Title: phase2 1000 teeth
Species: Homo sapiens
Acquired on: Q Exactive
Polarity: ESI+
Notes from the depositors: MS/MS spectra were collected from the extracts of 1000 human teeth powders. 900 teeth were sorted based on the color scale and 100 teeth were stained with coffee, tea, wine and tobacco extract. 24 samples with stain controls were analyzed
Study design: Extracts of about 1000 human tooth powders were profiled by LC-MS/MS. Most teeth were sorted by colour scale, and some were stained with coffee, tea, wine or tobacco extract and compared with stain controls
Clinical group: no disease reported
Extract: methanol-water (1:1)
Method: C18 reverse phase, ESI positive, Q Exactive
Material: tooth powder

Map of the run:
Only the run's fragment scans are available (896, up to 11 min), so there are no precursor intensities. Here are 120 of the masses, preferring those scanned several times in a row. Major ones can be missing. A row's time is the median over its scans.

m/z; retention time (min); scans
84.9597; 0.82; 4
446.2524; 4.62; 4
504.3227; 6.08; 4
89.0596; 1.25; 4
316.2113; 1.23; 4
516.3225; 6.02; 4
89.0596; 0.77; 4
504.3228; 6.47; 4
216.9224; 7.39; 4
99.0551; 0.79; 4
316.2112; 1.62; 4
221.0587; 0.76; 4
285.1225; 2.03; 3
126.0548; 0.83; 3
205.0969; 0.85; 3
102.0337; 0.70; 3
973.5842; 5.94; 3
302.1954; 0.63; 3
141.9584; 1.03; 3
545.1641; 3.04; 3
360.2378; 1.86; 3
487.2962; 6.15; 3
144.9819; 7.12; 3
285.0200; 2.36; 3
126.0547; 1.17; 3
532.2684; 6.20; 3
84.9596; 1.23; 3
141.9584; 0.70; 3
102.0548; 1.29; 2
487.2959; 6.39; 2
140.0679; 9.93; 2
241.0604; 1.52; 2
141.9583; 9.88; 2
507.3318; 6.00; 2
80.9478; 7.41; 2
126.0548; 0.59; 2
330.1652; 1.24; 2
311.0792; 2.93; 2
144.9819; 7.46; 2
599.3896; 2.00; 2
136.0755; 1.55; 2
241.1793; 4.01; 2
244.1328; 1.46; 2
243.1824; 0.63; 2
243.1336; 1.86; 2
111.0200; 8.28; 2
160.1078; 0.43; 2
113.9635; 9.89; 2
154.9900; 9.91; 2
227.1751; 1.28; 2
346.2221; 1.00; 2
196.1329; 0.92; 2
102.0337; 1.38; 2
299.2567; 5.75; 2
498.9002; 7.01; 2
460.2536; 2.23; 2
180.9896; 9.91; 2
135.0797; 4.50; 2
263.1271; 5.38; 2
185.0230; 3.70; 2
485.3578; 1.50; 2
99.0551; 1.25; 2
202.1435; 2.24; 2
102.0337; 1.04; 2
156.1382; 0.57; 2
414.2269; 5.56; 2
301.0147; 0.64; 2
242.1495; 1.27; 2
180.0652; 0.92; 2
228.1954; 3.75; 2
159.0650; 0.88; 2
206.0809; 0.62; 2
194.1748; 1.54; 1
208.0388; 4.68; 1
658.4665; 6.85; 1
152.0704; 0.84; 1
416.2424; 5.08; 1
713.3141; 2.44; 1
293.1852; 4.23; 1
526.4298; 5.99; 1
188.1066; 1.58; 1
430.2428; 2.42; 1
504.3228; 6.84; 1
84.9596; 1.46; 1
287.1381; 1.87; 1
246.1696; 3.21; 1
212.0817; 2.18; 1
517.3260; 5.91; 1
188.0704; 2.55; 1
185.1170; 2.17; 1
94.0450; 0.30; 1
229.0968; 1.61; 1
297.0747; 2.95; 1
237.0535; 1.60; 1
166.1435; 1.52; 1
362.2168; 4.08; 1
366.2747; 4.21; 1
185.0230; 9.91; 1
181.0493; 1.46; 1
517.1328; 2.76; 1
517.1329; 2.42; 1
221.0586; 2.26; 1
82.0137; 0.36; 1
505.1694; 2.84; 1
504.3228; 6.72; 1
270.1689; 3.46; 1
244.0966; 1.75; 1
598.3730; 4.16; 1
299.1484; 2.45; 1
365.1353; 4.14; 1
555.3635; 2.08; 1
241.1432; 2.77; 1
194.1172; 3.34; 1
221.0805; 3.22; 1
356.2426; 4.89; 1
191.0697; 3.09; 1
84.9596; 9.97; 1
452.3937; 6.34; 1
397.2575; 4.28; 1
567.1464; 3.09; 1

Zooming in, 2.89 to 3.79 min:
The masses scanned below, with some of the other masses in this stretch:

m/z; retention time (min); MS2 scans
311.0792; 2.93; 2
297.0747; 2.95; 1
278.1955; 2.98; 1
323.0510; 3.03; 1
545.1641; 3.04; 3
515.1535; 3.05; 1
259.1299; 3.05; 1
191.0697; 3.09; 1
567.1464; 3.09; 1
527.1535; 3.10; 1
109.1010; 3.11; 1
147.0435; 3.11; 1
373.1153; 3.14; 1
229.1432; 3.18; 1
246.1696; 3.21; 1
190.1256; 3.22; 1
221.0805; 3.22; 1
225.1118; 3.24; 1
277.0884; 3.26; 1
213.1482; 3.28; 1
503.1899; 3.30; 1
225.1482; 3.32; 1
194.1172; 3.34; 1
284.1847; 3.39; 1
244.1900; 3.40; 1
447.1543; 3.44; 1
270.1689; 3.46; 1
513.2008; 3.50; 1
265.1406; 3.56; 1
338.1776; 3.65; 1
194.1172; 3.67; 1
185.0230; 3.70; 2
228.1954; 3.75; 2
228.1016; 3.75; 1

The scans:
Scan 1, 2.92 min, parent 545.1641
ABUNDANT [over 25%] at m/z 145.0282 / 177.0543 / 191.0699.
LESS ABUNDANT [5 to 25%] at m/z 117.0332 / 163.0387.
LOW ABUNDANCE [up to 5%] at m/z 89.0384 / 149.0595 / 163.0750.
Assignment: Composition C27H29O12+; not identified further. Estimated probability 1.00.
Peaks: 117.0332 = C8H5O+ | 145.0282 = C9H5O2+ | 163.0387 = C9H7O3+ | 177.0543 = C10H9O3+ | 191.0699 = C11H11O3+

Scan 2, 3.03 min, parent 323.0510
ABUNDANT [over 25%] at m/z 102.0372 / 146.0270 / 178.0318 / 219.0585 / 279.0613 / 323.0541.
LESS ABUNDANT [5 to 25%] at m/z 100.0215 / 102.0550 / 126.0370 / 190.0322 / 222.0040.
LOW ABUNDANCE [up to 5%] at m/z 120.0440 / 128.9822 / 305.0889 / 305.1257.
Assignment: Precursor loses CO2 to 279.0613. Candidate ion formulas, none certain: C14H15N2O3S2+ 0.73. The first would be C14H14N2O3S2 as [M+H]+. Assuming C14H15N2O3S2+: peaks explained: 279.0613 C13H15N2OS2+, 222.0040 C10H8NOS2+, 219.0585 C11H11N2OS+, 190.0322 C10H8NOS+, 178.0318 C9H8NOS+, 146.0270 C5H8NO2S+, 128.9822 C5H5S2+, 126.0370 C6H8NS+, 102.0550 C4H8NO2+, 102.0372 C4H8NS+, 100.0215 C4H6NS+. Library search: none.

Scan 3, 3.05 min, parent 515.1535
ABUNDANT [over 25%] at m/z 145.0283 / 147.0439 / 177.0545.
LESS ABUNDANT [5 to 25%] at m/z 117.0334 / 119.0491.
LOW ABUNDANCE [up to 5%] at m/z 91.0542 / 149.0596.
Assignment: Level 3: related to the [M+H]+ ion of 4-Caffeoyl-5-feruloylquinic acid, COc1cc(C=CC(=O)OC2CC(O)(C(=O)O)CC(O)C2OC(=O)C=Cc2ccc(O)c(O)c2)ccc1O, with -O (-15.9949 Da). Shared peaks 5, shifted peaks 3. Likely C26H26O11, observed as [M+H]+. Reads as one oxygen fewer (a deoxy form).
Peaks: 117.0334 = C8H5O+ | 119.0491 = C8H7O+ | 145.0283 = C9H5O2+ | 147.0439 = C9H7O2+ | 149.0596 = C9H9O2+ | 177.0545 = C10H9O3+

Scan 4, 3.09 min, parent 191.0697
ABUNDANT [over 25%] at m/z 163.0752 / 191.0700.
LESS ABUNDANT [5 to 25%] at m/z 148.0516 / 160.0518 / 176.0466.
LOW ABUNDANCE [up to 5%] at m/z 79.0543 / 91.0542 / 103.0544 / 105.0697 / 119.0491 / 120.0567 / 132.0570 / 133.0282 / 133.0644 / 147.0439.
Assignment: Composition C11H11O3+; not identified further. Estimated probability 1.00.
Peaks: 79.0543 = C6H7+ | 103.0544 = C8H7+ (C3H4O3 lost) | 105.0697 = C8H9+ (C3H2O3 lost) | 119.0491 = C8H7O+ (C3H4O2 lost) | 133.0644 = C9H9O+ (C2H2O2 lost) | 148.0516 = C9H8O2+• | 160.0518 = C10H8O2+• | 163.0752 = C10H11O2+ (CO lost) | 176.0466 = C10H8O3+• | 191.0700 = C11H11O3+ (precursor)

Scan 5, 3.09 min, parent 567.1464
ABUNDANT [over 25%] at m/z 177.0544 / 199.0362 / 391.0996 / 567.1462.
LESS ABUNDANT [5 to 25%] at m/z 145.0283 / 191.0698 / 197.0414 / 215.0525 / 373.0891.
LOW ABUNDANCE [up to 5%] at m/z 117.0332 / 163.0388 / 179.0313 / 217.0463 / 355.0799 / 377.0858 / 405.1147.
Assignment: Tentatively 3,5-Diferuloylquinic acid, COc1cc(C=CC(=O)OC2CC(O)(C(=O)O)CC(OC(=O)C=Cc3ccc(O)c(OC)c3)C2O)ccc1O or a related isomer (C27H28O12, [M+Na]+). Estimated probability 0.53.
Peaks: 117.0332 = C8H5O+ | 145.0283 = C9H5O2+ | 163.0388 = C9H7O3+ | 177.0544 = C10H9O3+ | 179.0313 = C7H8NaO4+ | 191.0698 = C11H11O3+ | 197.0414 = C7H10NaO5+ | 199.0362 = C10H8NaO3+ | 215.0525 = C7H12NaO6+ | 217.0463 = C10H10NaO4+ | 373.0891 = C17H18NaO8+ | 377.0858 = C18H17O9+ | 391.0996 = C17H20NaO9+ | 405.1147 = C18H22NaO9+ | 567.1462 = C27H28NaO12+ (precursor)

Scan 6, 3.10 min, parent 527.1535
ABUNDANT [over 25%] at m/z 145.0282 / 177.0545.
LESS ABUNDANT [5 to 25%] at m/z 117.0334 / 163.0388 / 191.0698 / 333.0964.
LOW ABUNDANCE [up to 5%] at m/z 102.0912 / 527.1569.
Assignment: Tentatively COc1ccc(C=CC(=O)OC2CC(O)(C(=O)O)CC(O)C2OC(=O)C=Cc2ccc(O)c(OC)c2)cc1O or a related isomer (C27H28O12, [M+H-H2O]+). Estimated probability 0.51.
Peaks: 117.0334 = C8H5O+ | 145.0282 = C9H5O2+ | 163.0388 = C9H7O3+ | 177.0545 = C10H9O3+ | 191.0698 = C11H11O3+ | 333.0964 = C17H17O7+ | 527.1569 = C27H27O11+ (precursor)
Chance of each structure for C27H28O12 [M+H-H2O]+: COc1ccc(C=CC(=O)OC2CC(O)(C(=O)O)CC(O)C2OC(=O)C=Cc2ccc(O)c(OC)c2)cc1O: 0.13 | 4,5-Diferuloylquinic acid, COc1cc(C=CC(=O)OC2CC(O)(C(=O)O)CC(O)C2OC(=O)C=Cc2ccc(O)c(OC)c2)ccc1O: 0.08 | none of these: 0.79

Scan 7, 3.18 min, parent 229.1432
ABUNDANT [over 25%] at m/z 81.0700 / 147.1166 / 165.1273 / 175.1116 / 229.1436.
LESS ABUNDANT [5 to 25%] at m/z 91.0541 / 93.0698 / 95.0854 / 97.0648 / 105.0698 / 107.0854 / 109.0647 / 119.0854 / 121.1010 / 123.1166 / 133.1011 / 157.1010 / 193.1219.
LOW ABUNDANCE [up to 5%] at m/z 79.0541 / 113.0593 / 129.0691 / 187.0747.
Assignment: Composition C12H21O4+; not identified further. Estimated probability 1.00.
Peaks: 81.0700 = C6H9+ | 91.0541 = C7H7+ | 93.0698 = C7H9+ | 95.0854 = C7H11+ | 97.0648 = C6H9O+ | 105.0698 = C8H9+ | 107.0854 = C8H11+ | 109.0647 = C7H9O+ | 119.0854 = C9H11+ | 121.1010 = C9H13+ | 123.1166 = C9H15+ | 133.1011 = C10H13+ | 147.1166 = C11H15+ | 157.1010 = C12H13+ | 165.1273 = C11H17O+ (CH2O2 + H2O lost) | 175.1116 = C12H15O+ (3 H2O lost) | 193.1219 = C12H17O2+ (2 H2O lost) | 229.1436 = C12H21O4+ (precursor)

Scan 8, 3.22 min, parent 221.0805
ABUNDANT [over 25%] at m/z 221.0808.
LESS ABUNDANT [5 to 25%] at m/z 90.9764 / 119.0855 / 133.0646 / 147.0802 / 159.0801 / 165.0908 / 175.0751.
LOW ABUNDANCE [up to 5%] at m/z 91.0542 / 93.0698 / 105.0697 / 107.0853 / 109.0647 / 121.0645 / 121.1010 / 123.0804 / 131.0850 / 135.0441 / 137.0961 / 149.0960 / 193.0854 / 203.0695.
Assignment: Composition C12H13O4+; not identified further. Estimated probability 1.00.
Peaks: 91.0542 = C7H7+ | 93.0698 = C7H9+ | 105.0697 = C8H9+ | 107.0853 = C8H11+ | 109.0647 = C7H9O+ | 119.0855 = C9H11+ | 121.0645 = C8H9O+ | 121.1010 = C9H13+ (C3O4 lost) | 123.0804 = C8H11O+ (C4H2O3 lost) | 131.0850 = C10H11+ (C2H2O4 lost) | 133.0646 = C9H9O+ (C3H4O3 lost) | 135.0441 = C8H7O2+ (C4H6O2 lost) | 137.0961 = C9H13O+ (C3O3 lost) | 147.0802 = C10H11O+ (C2H2O3 lost) | 149.0960 = C10H13O+ (C2O3 lost) | 159.0801 = C11H11O+ (CH2O3 lost) | 165.0908 = C10H13O2+ (C2O2 lost) | 175.0751 = C11H11O2+ (CH2O2 lost) | 193.0854 = C11H13O3+ (CO lost) | 203.0695 = C12H11O3+ (H2O lost) | 221.0808 = C12H13O4+ (precursor)

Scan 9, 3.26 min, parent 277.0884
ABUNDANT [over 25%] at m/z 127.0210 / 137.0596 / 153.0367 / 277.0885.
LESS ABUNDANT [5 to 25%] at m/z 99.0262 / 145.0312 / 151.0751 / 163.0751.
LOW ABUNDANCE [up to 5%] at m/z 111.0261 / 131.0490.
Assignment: Level 4: C15H17O3S+.
Peaks: 99.0262 = C5H7S+ | 111.0261 = C6H7S+ | 127.0210 = C6H7OS+ | 131.0490 = C9H7O+ | 137.0596 = C8H9O2+ | 145.0312 = C6H9O2S+ | 151.0751 = C9H11O2+ | 153.0367 = C8H9OS+ | 163.0751 = C10H11O2+ | 277.0885 = C15H17O3S+ (precursor)

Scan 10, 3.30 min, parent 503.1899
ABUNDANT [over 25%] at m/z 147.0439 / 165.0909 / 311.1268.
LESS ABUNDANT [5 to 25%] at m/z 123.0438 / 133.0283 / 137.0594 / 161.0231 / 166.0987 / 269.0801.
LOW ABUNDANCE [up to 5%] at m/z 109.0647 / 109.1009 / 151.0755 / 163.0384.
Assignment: Tentative composition C26H31O10+. Estimated probability 0.51.
Peaks: 123.0438 = C7H7O2+ | 133.0283 = C8H5O2+ | 137.0594 = C8H9O2+ | 147.0439 = C9H7O2+ | 151.0755 = C9H11O2+ | 161.0231 = C9H5O3+ | 163.0384 = C9H7O3+ | 165.0909 = C10H13O2+ | 269.0801 = C16H13O4+ | 311.1268 = C19H19O4+

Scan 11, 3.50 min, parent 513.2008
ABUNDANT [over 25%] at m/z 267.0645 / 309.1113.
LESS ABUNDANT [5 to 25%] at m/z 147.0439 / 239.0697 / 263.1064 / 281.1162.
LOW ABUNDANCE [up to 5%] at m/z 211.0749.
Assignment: Ion C30H29N2O6+, likely [M+H]+ of C30H28N2O6; structure open. Estimated probability 0.74.
Peaks: 147.0439 = C9H7O2+ | 211.0749 = C14H11O2+ | 239.0697 = C15H11O3+ | 263.1064 = C18H15O2+ | 267.0645 = C16H11O4+ | 281.1162 = C18H17O3+ | 309.1113 = C19H17O4+

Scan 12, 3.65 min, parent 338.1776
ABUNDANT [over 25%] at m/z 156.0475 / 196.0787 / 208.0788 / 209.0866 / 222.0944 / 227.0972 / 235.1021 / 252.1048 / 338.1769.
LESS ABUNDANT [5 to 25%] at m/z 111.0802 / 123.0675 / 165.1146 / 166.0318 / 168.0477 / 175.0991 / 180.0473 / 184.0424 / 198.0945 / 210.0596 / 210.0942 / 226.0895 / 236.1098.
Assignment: Tentative composition C18H28NO3S+. Estimated probability 0.59.
Peaks: 111.0802 = C7H11O+ | 123.0675 = C7H9NO+• | 156.0475 = C7H10NOS+ | 166.0318 = C8H8NOS+ | 168.0477 = C8H10NOS+ | 180.0473 = C9H10NOS+ | 184.0424 = C8H10NO2S+ | 196.0787 = C10H14NOS+ | 198.0945 = C10H16NOS+ | 208.0788 = C11H14NOS+ | 209.0866 = C11H15NOS+• | 210.0942 = C11H16NOS+ | 222.0944 = C12H16NOS+ | 226.0895 = C11H16NO2S+ | 227.0972 = C11H17NO2S+• | 235.1021 = C13H17NOS+• | 236.1098 = C13H18NOS+ | 252.1048 = C13H18NO2S+ (C5H10O lost) | 338.1769 = C18H28NO3S+ (precursor)

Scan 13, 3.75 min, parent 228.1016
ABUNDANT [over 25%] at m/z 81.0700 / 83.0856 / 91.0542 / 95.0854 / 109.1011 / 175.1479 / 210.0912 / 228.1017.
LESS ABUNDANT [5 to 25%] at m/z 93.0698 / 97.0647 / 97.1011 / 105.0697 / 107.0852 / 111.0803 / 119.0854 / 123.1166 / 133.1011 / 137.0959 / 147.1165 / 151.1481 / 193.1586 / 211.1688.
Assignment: Composition C14H14NO2+; not identified further.

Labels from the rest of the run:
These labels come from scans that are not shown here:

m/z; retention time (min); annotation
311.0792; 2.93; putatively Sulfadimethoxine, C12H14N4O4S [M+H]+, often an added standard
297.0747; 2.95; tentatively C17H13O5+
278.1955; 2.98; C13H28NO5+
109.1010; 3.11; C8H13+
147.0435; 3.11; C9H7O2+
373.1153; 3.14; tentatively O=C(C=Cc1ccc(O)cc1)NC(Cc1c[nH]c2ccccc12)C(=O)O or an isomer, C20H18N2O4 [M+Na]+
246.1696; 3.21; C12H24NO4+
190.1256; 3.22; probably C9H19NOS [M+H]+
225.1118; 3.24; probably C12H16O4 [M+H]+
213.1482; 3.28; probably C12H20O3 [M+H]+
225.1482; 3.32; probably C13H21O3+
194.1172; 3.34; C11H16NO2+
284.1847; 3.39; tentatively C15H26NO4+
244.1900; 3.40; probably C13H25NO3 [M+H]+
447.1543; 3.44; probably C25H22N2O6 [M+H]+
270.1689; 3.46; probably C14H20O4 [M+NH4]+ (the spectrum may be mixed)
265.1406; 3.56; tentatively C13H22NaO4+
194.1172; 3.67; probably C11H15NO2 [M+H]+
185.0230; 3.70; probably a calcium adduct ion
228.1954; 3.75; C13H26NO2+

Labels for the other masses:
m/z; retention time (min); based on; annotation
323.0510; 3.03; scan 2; not assigned
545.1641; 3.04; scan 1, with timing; probably [M+H]+ of the molecule that gives 567.1464 (tentatively 3,5-Diferuloylquinic acid or an isomer)
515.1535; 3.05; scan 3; probably C26H26O11 [M+H]+
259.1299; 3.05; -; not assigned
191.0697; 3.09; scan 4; C11H11O3+
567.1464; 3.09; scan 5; tentatively 3,5-Diferuloylquinic acid or an isomer, C27H28O12 [M+Na]+
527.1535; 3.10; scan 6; tentatively COc1ccc(C=CC(=O)OC2CC(O)(C(=O)O)CC(O)C2OC(=O)C=Cc2ccc(O)c(OC)c2)cc1O or an isomer, C27H28O12 [M+H-H2O]+
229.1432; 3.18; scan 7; C12H21O4+
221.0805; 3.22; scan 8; C12H13O4+
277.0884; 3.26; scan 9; C15H17O3S+
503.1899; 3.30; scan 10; tentatively C26H31O10+
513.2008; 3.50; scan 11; probably C30H28N2O6 [M+H]+
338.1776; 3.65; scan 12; tentatively C18H28NO3S+
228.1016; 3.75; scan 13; probably C14H14NO2+

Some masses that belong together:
- At 3.09 min, 2 masses probably come from one molecule, tentatively 3,5-Diferuloylquinic acid or an isomer (C27H28O12): 567.1464 [M+Na]+ and 545.1641 [M+H]+.